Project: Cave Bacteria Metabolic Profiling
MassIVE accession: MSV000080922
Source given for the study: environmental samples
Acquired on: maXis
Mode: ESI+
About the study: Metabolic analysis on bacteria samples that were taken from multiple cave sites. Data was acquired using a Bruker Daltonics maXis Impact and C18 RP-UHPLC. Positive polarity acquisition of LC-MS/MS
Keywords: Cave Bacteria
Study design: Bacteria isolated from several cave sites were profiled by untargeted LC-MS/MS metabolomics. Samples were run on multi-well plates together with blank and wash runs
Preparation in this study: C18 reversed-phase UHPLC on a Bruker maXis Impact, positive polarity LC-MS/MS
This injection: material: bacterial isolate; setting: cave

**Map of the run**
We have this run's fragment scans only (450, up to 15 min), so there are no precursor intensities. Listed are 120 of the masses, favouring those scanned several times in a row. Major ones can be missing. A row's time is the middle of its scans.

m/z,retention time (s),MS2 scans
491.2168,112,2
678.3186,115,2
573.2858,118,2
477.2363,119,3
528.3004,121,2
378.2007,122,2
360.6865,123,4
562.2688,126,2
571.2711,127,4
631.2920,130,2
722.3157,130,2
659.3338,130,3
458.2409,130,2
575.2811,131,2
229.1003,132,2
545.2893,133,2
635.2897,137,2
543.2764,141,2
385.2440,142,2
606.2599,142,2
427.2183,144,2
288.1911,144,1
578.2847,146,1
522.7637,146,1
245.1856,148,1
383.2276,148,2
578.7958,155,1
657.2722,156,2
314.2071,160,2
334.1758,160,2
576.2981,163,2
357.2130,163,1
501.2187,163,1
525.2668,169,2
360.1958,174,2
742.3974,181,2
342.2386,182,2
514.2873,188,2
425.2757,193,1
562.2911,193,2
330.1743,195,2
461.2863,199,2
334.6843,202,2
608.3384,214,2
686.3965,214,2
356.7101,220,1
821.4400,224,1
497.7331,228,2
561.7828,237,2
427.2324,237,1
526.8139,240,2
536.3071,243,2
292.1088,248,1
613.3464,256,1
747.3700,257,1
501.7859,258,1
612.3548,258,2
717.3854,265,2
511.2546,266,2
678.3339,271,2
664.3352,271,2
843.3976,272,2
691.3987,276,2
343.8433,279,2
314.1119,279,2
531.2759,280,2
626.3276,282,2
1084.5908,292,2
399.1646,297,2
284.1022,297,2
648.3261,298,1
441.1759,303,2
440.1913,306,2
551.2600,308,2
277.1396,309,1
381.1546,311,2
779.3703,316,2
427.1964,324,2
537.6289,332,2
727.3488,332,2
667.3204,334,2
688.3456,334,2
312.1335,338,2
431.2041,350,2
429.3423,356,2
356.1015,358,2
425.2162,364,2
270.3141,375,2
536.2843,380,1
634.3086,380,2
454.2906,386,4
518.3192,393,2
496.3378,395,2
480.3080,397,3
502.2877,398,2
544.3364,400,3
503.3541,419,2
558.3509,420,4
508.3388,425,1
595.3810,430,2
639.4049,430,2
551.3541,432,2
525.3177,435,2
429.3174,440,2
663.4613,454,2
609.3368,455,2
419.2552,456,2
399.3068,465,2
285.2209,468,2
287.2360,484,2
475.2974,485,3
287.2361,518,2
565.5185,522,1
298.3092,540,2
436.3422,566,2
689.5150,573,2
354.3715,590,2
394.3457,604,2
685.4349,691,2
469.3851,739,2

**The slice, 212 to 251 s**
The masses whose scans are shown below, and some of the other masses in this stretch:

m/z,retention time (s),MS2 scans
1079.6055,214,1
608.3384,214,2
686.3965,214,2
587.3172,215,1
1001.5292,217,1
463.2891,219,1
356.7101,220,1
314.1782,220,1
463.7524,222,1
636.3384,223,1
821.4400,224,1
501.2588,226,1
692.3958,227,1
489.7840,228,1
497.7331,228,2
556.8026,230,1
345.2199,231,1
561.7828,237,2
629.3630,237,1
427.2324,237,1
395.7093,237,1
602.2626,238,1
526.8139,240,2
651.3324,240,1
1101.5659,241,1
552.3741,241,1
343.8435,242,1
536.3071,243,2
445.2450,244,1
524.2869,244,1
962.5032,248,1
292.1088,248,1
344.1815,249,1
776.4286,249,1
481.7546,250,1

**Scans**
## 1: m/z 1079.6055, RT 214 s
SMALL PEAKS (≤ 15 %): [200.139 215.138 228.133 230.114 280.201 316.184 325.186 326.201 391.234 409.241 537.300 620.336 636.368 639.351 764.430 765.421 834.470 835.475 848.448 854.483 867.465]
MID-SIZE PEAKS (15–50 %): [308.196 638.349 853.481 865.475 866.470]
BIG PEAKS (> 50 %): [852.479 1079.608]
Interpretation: [M+H]+ of C49H82N12O15; a weak lead is CCC(C)C(NC(=O)C(N)CC(N)=O)C(=O)N1CCCC1C(=O)N1CCCC1C(=O)NC(CC(C)C)C(=O)NC(C(=O)NC(CCC(N)=O)C(=O)NC(C(=O)N1CCCC1C(=O)NC(C(=O)O)C(C)C)C(C)O)C(C)O or something close to it. Confidence 0.51. Class: Polypeptides.
Structure candidates for C49H82N12O15 [M+H]+, most likely first:
CCC(C)C(NC(=O)C(N)CC(N)=O)C(=O)N1CCCC1C(=O)N1CCCC1C(=O)NC(CC(C)C)C(=O)NC(C(=O)NC(CCC(N)=O)C(=O)NC(C(=O)N1CCCC1C(=O)NC(C(=O)O)C(C)C)C(C)O)C(C)O: 34%
CC(C)CC(NC(=O)C1CCCN1C(=O)C1CCCN1C(=O)C(CC(C)C)NC(=O)C(N)CC(N)=O)C(=O)NC(C(=O)NC(CCC(N)=O)C(=O)NC(C(=O)N1CCCC1C(=O)NC(C(=O)O)C(C)C)C(C)O)C(C)O (in silico): 3%
none of these: 63%
Annotated peaks:
1079.608 C49H83N12O15+ (precursor)
200.139 C9H18N3O2+

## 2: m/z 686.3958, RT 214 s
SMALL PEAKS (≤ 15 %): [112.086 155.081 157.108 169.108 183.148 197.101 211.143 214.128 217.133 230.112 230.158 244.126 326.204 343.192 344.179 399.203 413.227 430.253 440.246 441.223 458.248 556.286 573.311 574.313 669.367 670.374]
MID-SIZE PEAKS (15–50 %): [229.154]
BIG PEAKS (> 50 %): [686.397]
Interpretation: [M+H]+ of C33H51N9O7; a weak lead is CCC(C)C(NC(=O)C1CCCN1C(=O)C(Cc1ccccc1)NC(=O)C1CCCN1C(=O)CNC(=O)C(N)CCCNC(=N)N)C(=O)O or something close to it. Confidence 0.61. Class: Polypeptides.
Annotated peaks:
686.397 C33H52N9O7+ (precursor)
669.367 C33H49N8O7+ loss of NH3
573.311 C27H41N8O6+ loss of C6H11NO
217.133 C13H17N2O+
169.108 C7H13N4O+
157.108 C6H13N4O+
155.081 C7H11N2O2+
112.086 C5H10N3+

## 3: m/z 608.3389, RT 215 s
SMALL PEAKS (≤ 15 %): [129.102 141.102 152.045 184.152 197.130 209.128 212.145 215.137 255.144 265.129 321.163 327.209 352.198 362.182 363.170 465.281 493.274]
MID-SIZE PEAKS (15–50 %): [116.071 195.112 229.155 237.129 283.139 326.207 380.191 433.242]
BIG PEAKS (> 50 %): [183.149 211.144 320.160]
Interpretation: Likely formula C28H45N7O8 ([M+H]+, ion C28H46N7O8+). Confidence 0.86.
Annotated peaks:
363.170 C17H23N4O5+
229.155 C11H21N2O3+
211.144 C11H19N2O2+
209.128 C11H17N2O2+
197.130 C10H17N2O2+
195.112 C10H15N2O2+
183.149 C10H19N2O+
152.045 C6H6N3O2+
141.102 C7H13N2O+
129.102 C6H13N2O+
116.071 C5H10NO2+

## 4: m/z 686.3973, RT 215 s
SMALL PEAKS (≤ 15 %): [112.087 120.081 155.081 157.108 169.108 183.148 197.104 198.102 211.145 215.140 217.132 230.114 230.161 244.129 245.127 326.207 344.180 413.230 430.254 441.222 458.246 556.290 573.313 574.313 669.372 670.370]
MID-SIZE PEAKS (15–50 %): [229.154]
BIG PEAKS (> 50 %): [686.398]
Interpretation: [M+H]+ of C33H51N9O7; a weak lead is CCC(C)C(NC(=O)C1CCCN1C(=O)C(Cc1ccccc1)NC(=O)C1CCCN1C(=O)CNC(=O)C(N)CCCNC(=N)N)C(=O)O or something close to it. Confidence 0.61.
Annotated peaks:
686.398 C33H52N9O7+ (precursor)
670.370 C32H48N9O7+ loss of CH4
669.372 C33H49N8O7+ loss of NH3
215.140 C10H19N2O3+
211.145 C11H19N2O2+
198.102 C12H12N3+
169.108 C7H13N4O+
157.108 C6H13N4O+
155.081 C7H11N2O2+
120.081 C8H10N+
112.087 C5H10N3+

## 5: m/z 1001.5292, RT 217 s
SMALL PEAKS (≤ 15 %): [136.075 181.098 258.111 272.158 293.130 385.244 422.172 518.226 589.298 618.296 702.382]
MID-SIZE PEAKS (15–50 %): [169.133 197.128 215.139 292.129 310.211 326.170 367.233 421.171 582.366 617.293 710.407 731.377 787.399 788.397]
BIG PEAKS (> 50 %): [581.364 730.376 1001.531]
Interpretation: Likely formula C47H72N10O14 ([M+H]+, ion C47H73N10O14+). Confidence 0.85. Class: Carboxylic acids and derivatives.
Structure candidates for C47H72N10O14 [M+H]+, most likely first:
CC(C)CC(NC(=O)C(NC(=O)C1CCCN1C(=O)C(CCC(=O)O)NC(=O)C(CCC(N)=O)NC(=O)C(N)Cc1ccc(O)cc1)C(C)C)C(=O)NCC(=O)N1CCCC1C(=O)NC(C(=O)O)C(C)C: 43%
none of these: 57%
Annotated peaks:
1001.531 C47H73N10O14+ (precursor)
181.098 C9H13N2O2+
169.133 C9H17N2O+
136.075 C8H10NO+

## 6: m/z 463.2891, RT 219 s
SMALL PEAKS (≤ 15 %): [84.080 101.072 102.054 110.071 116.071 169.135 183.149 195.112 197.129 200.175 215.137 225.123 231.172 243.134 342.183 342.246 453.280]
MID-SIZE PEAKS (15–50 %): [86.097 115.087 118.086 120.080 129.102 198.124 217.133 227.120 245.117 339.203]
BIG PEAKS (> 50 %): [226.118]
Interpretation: Best ion formula, uncertain: C22H40N4NaO5+. This ion alone may not settle the call. Confidence 0.56.
Annotated peaks:
200.175 C10H22N3O+
169.135 C9H17N2O+
129.102 C6H13N2O+
118.086 C5H12NO2+
116.071 C5H10NO2+
115.087 C5H11N2O+
110.071 C5H8N3+
102.054 C4H8NO2+
101.072 C4H9N2O+
86.097 C5H12N+
84.080 C5H10N+

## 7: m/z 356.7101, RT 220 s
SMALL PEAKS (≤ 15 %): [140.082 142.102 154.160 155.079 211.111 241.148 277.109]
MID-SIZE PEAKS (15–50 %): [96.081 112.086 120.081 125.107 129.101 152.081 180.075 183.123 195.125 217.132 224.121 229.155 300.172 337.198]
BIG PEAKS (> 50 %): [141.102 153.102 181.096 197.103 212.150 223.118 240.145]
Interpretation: Small ions: 154.160 C10H20N+. No confident formula. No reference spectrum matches.

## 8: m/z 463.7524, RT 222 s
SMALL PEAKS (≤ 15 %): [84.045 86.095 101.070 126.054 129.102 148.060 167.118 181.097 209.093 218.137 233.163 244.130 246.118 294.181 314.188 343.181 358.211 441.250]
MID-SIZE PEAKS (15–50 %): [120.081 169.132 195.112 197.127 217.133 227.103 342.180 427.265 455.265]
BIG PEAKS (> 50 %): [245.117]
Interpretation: Small ions: 101.070 C4H9N2O+, 86.095 C5H12N+, 84.045 C4H6NO+. No confident formula. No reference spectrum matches.

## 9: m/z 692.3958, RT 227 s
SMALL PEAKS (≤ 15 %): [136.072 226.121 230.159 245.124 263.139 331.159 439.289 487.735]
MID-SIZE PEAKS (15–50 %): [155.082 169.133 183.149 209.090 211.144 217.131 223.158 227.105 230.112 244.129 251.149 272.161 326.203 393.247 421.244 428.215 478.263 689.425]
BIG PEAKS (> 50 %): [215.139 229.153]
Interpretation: Best ion formula, uncertain: C33H54N7O9+. A better scan would help confirm this. Confidence 0.71.
Annotated peaks:
326.203 C11H28N5O6+
263.139 C14H19N2O3+
245.124 C9H17N4O4+
229.153 C11H21N2O3+
217.131 C8H17N4O3+
215.139 C10H19N2O3+
211.144 C11H19N2O2+
183.149 C10H19N2O+
169.133 C9H17N2O+
155.082 C7H11N2O2+
136.072 C3H10N3O3+

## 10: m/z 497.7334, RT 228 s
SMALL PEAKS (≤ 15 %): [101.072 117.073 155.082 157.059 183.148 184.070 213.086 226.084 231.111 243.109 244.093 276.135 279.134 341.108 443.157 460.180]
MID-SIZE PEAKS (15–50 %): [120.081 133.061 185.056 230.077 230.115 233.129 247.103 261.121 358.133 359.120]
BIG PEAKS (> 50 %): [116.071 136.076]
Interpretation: Small ions: 116.071 C5H10NO2+, 101.072 C4H9N2O+. No confident formula. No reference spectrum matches.

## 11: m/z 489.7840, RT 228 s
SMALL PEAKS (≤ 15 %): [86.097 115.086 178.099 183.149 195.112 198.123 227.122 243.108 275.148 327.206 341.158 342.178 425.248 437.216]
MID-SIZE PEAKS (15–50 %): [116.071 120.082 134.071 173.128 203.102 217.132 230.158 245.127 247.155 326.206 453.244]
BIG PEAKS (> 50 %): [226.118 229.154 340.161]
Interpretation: Small ions: 116.071 C5H10NO2+, 115.086 C5H11N2O+, 86.097 C5H12N+. No confident formula. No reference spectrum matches.

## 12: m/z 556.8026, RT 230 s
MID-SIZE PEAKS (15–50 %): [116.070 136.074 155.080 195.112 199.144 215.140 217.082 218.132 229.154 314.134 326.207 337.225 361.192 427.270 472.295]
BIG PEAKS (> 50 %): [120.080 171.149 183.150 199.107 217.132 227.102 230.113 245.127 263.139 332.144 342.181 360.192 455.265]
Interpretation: Small ions: 116.070 C5H10NO2+. No confident formula. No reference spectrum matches.

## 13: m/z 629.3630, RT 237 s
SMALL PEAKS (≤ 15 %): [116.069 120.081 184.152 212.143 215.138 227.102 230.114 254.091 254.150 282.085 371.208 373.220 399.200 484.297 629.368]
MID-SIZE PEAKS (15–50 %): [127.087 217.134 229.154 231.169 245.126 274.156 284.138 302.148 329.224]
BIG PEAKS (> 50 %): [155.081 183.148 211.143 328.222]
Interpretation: [M+H]+ of C32H48N6O7; a weak lead is CCC(C)C(NC(=O)C1CCCN1C(=O)C(Cc1ccccc1)NC(=O)C1CCCN1C(=O)CN)C(=O)NC(C(=O)O)C(C)C or something close to it. Confidence 0.52. Class: Polypeptides.
Structure candidates for C32H48N6O7 [M+H]+, most likely first:
CCC(C)C(NC(=O)C1CCCN1C(=O)C(Cc1ccccc1)NC(=O)C1CCCN1C(=O)CN)C(=O)NC(C(=O)O)C(C)C: 42%
CC(C)CC(NC(=O)C1CCCN1C(=O)C(Cc1ccccc1)NC(=O)C1CCCN1C(=O)CN)C(=O)NC(C(=O)O)C(C)C (in silico): 7%
none of these: 51%
Annotated peaks:
629.368 C32H49N6O7+ (precursor)
274.156 C15H20N3O2+
254.150 C12H20N3O3+
231.169 C11H23N2O3+
230.114 C9H16N3O4+
229.154 C11H21N2O3+
217.134 C13H17N2O+
215.138 C10H19N2O3+
212.143 C15H18N+
211.143 C11H19N2O2+
183.148 C10H19N2O+
155.081 C7H11N2O2+
127.087 C6H11N2O+
120.081 C8H10N+

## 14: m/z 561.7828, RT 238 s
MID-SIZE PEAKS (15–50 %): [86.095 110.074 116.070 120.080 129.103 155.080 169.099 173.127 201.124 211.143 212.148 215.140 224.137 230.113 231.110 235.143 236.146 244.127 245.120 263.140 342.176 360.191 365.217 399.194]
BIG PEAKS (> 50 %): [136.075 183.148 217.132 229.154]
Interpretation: Small ions: 116.070 C5H10NO2+, 86.095 C5H12N+. Possible markers: 86.095 (leucine or isoleucine immonium). No confident formula. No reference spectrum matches.

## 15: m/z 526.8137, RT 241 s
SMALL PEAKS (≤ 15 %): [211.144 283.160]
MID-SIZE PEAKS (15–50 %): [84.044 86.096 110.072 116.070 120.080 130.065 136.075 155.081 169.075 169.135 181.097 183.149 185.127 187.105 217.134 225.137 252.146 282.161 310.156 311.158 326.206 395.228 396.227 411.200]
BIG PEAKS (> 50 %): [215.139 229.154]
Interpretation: Small ions: 116.070 C5H10NO2+, 86.096 C5H12N+. Possible markers: 86.096 (leucine or isoleucine immonium). No confident formula. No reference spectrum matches.

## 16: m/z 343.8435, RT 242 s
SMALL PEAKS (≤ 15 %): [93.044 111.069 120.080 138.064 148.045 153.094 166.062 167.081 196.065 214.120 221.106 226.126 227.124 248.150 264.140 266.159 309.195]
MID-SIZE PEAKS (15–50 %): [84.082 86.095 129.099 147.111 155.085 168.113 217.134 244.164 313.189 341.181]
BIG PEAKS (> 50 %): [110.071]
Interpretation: Small ions: 86.095 C5H12N+, 84.082 C5H10N+. Possible markers: 86.095 (leucine or isoleucine immonium), 84.082 (lysine or pipecolate immonium). No confident formula. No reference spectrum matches.

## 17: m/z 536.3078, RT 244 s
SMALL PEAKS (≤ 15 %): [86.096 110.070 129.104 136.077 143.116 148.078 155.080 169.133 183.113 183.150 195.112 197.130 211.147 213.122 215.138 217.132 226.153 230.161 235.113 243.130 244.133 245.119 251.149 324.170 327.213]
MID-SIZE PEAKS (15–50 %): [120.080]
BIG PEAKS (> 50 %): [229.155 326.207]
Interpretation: Ion formula C26H42N5O7+; adduct and structure open. Confidence 0.95.
Annotated peaks:
324.170 C14H22N5O4+
245.119 C15H17O3+
244.133 C15H18NO2+
243.130 C6H19N4O6+
235.113 C17H15O+
229.155 C11H21N2O3+
215.138 C10H19N2O3+
211.147 C16H19+
195.112 C10H15N2O2+
183.150 C10H19N2O+
183.113 C9H15N2O2+
169.133 C9H17N2O+
136.077 C8H10NO+
129.104 C6H13N2O+
120.080 C8H10N+
110.070 C5H8N3+
86.096 C5H12N+

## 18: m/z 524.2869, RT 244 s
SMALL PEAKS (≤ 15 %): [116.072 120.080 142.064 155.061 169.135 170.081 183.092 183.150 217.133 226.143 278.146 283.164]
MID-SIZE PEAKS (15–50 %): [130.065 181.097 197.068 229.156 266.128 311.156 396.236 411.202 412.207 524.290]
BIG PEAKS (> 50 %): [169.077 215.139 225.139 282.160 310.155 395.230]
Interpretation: Small ions: 116.072 C5H10NO2+. No confident formula. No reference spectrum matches.

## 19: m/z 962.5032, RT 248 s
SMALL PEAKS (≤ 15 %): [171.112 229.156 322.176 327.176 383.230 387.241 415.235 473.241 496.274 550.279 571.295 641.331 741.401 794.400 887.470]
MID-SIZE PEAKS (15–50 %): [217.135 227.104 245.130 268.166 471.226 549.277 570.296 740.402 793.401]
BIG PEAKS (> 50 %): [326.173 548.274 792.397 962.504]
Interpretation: Likely formula C48H67N9O12 ([M+H]+, ion C48H68N9O12+). Confidence 0.85. Class: Carboxylic acids and derivatives.
Structure candidates for C48H67N9O12 [M+H]+, most likely first:
CC(NC(=O)C(N)C(C)C)C(=O)N1CCCC1C(=O)NC(Cc1ccccc1)C(=O)N1CCCC1C(=O)NC(CCC(=O)O)C(=O)NC(C(=O)NC(Cc1ccccc1)C(=O)NCC(=O)O)C(C)C (in silico): 14%
none of these: 86%
Annotated peaks:
962.504 C48H68N9O12+ (precursor)
887.470 C46H63N8O10+ loss of C2H5NO2
268.166 C13H22N3O3+
217.135 C13H17N2O+

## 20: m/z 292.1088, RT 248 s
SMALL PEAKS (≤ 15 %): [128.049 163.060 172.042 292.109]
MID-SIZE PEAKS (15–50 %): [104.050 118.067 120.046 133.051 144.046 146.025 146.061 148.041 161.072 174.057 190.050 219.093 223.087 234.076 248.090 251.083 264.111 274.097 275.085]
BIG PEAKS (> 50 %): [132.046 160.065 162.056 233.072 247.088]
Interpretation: Likely formula C17H13N3O2 ([M+H]+, ion C17H14N3O2+). Confidence 0.80.
Annotated peaks:
292.109 C17H14N3O2+ (precursor)
274.097 C17H12N3O+ loss of H2O
264.111 C16H14N3O+ loss of CO
251.083 C15H11N2O2+ loss of C2H3N
247.088 C16H11N2O+ loss of CH3NO
233.072 C15H9N2O+ loss of C2H5NO
223.087 C14H11N2O+ loss of C3H3NO
219.093 C15H11N2+ loss of C2H3NO2
174.057 C10H8NO2+ loss of C7H6N2
162.056 C9H8NO2+ loss of C8H6N2
161.072 C9H9N2O+ loss of C8H5NO
148.041 C8H6NO2+ loss of C9H8N2
146.061 C9H8NO+ loss of C8H6N2O
144.046 C9H6NO+ loss of C8H8N2O
132.046 C8H6NO+ loss of C9H8N2O
128.049 C9H6N+ loss of C8H8N2O2
120.046 C7H6NO+ loss of C10H8N2O
118.067 C8H8N+ loss of C9H6N2O2
104.050 C7H6N+ loss of C10H8N2O2

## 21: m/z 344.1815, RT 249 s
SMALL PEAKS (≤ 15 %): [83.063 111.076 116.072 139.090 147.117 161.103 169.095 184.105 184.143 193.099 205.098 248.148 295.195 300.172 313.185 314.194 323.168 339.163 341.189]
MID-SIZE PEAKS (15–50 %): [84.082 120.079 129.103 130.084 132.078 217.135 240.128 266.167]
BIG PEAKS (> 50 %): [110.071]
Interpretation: Small ions: 116.072 C5H10NO2+, 84.082 C5H10N+. Possible markers: 84.082 (lysine or pipecolate immonium). No confident formula. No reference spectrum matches.

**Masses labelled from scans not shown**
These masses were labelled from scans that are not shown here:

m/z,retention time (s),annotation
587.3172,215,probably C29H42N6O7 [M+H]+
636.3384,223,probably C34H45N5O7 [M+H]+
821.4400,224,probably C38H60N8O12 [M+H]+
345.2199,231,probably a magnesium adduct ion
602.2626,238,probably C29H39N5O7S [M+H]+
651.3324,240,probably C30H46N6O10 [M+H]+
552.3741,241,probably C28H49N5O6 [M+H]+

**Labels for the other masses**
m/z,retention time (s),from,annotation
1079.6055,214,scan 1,"tentatively CCC(C)C(NC(=O)C(N)CC(N)=O)C(=O)N1CCCC1C(=O)N1CCCC1C(=O)NC(CC(C)C)C(=O)NC(C(=O)NC(CCC(N)=O)C(=O)NC(C(=O)N1CCCC1C(=O)NC(C(=O)O)C(C)C)C(C)O)C(C)O or an isomer, C49H82N12O15 [M+H]+"
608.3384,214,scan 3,probably C28H45N7O8 [M+H]+
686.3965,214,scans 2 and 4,"tentatively CCC(C)C(NC(=O)C1CCCN1C(=O)C(Cc1ccccc1)NC(=O)C1CCCN1C(=O)CNC(=O)C(N)CCCNC(=N)N)C(=O)O or an isomer, C33H51N9O7 [M+H]+"
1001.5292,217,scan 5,probably C47H72N10O14 [M+H]+
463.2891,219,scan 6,tentatively C22H40N4NaO5+
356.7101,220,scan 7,unknown
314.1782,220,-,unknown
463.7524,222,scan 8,unknown
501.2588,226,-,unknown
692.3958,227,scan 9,tentatively C33H54N7O9+
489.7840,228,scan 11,unknown
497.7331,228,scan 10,unknown
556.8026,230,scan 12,unknown
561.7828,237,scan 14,unknown
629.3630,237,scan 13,"tentatively CCC(C)C(NC(=O)C1CCCN1C(=O)C(Cc1ccccc1)NC(=O)C1CCCN1C(=O)CN)C(=O)NC(C(=O)O)C(C)C or an isomer, C32H48N6O7 [M+H]+"
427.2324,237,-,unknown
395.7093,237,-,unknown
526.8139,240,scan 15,unknown
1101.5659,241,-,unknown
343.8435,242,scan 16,unknown
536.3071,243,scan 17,C26H42N5O7+
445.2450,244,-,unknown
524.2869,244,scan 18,unknown
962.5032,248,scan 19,probably C48H67N9O12 [M+H]+
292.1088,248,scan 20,probably C17H13N3O2 [M+H]+
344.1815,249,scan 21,unknown
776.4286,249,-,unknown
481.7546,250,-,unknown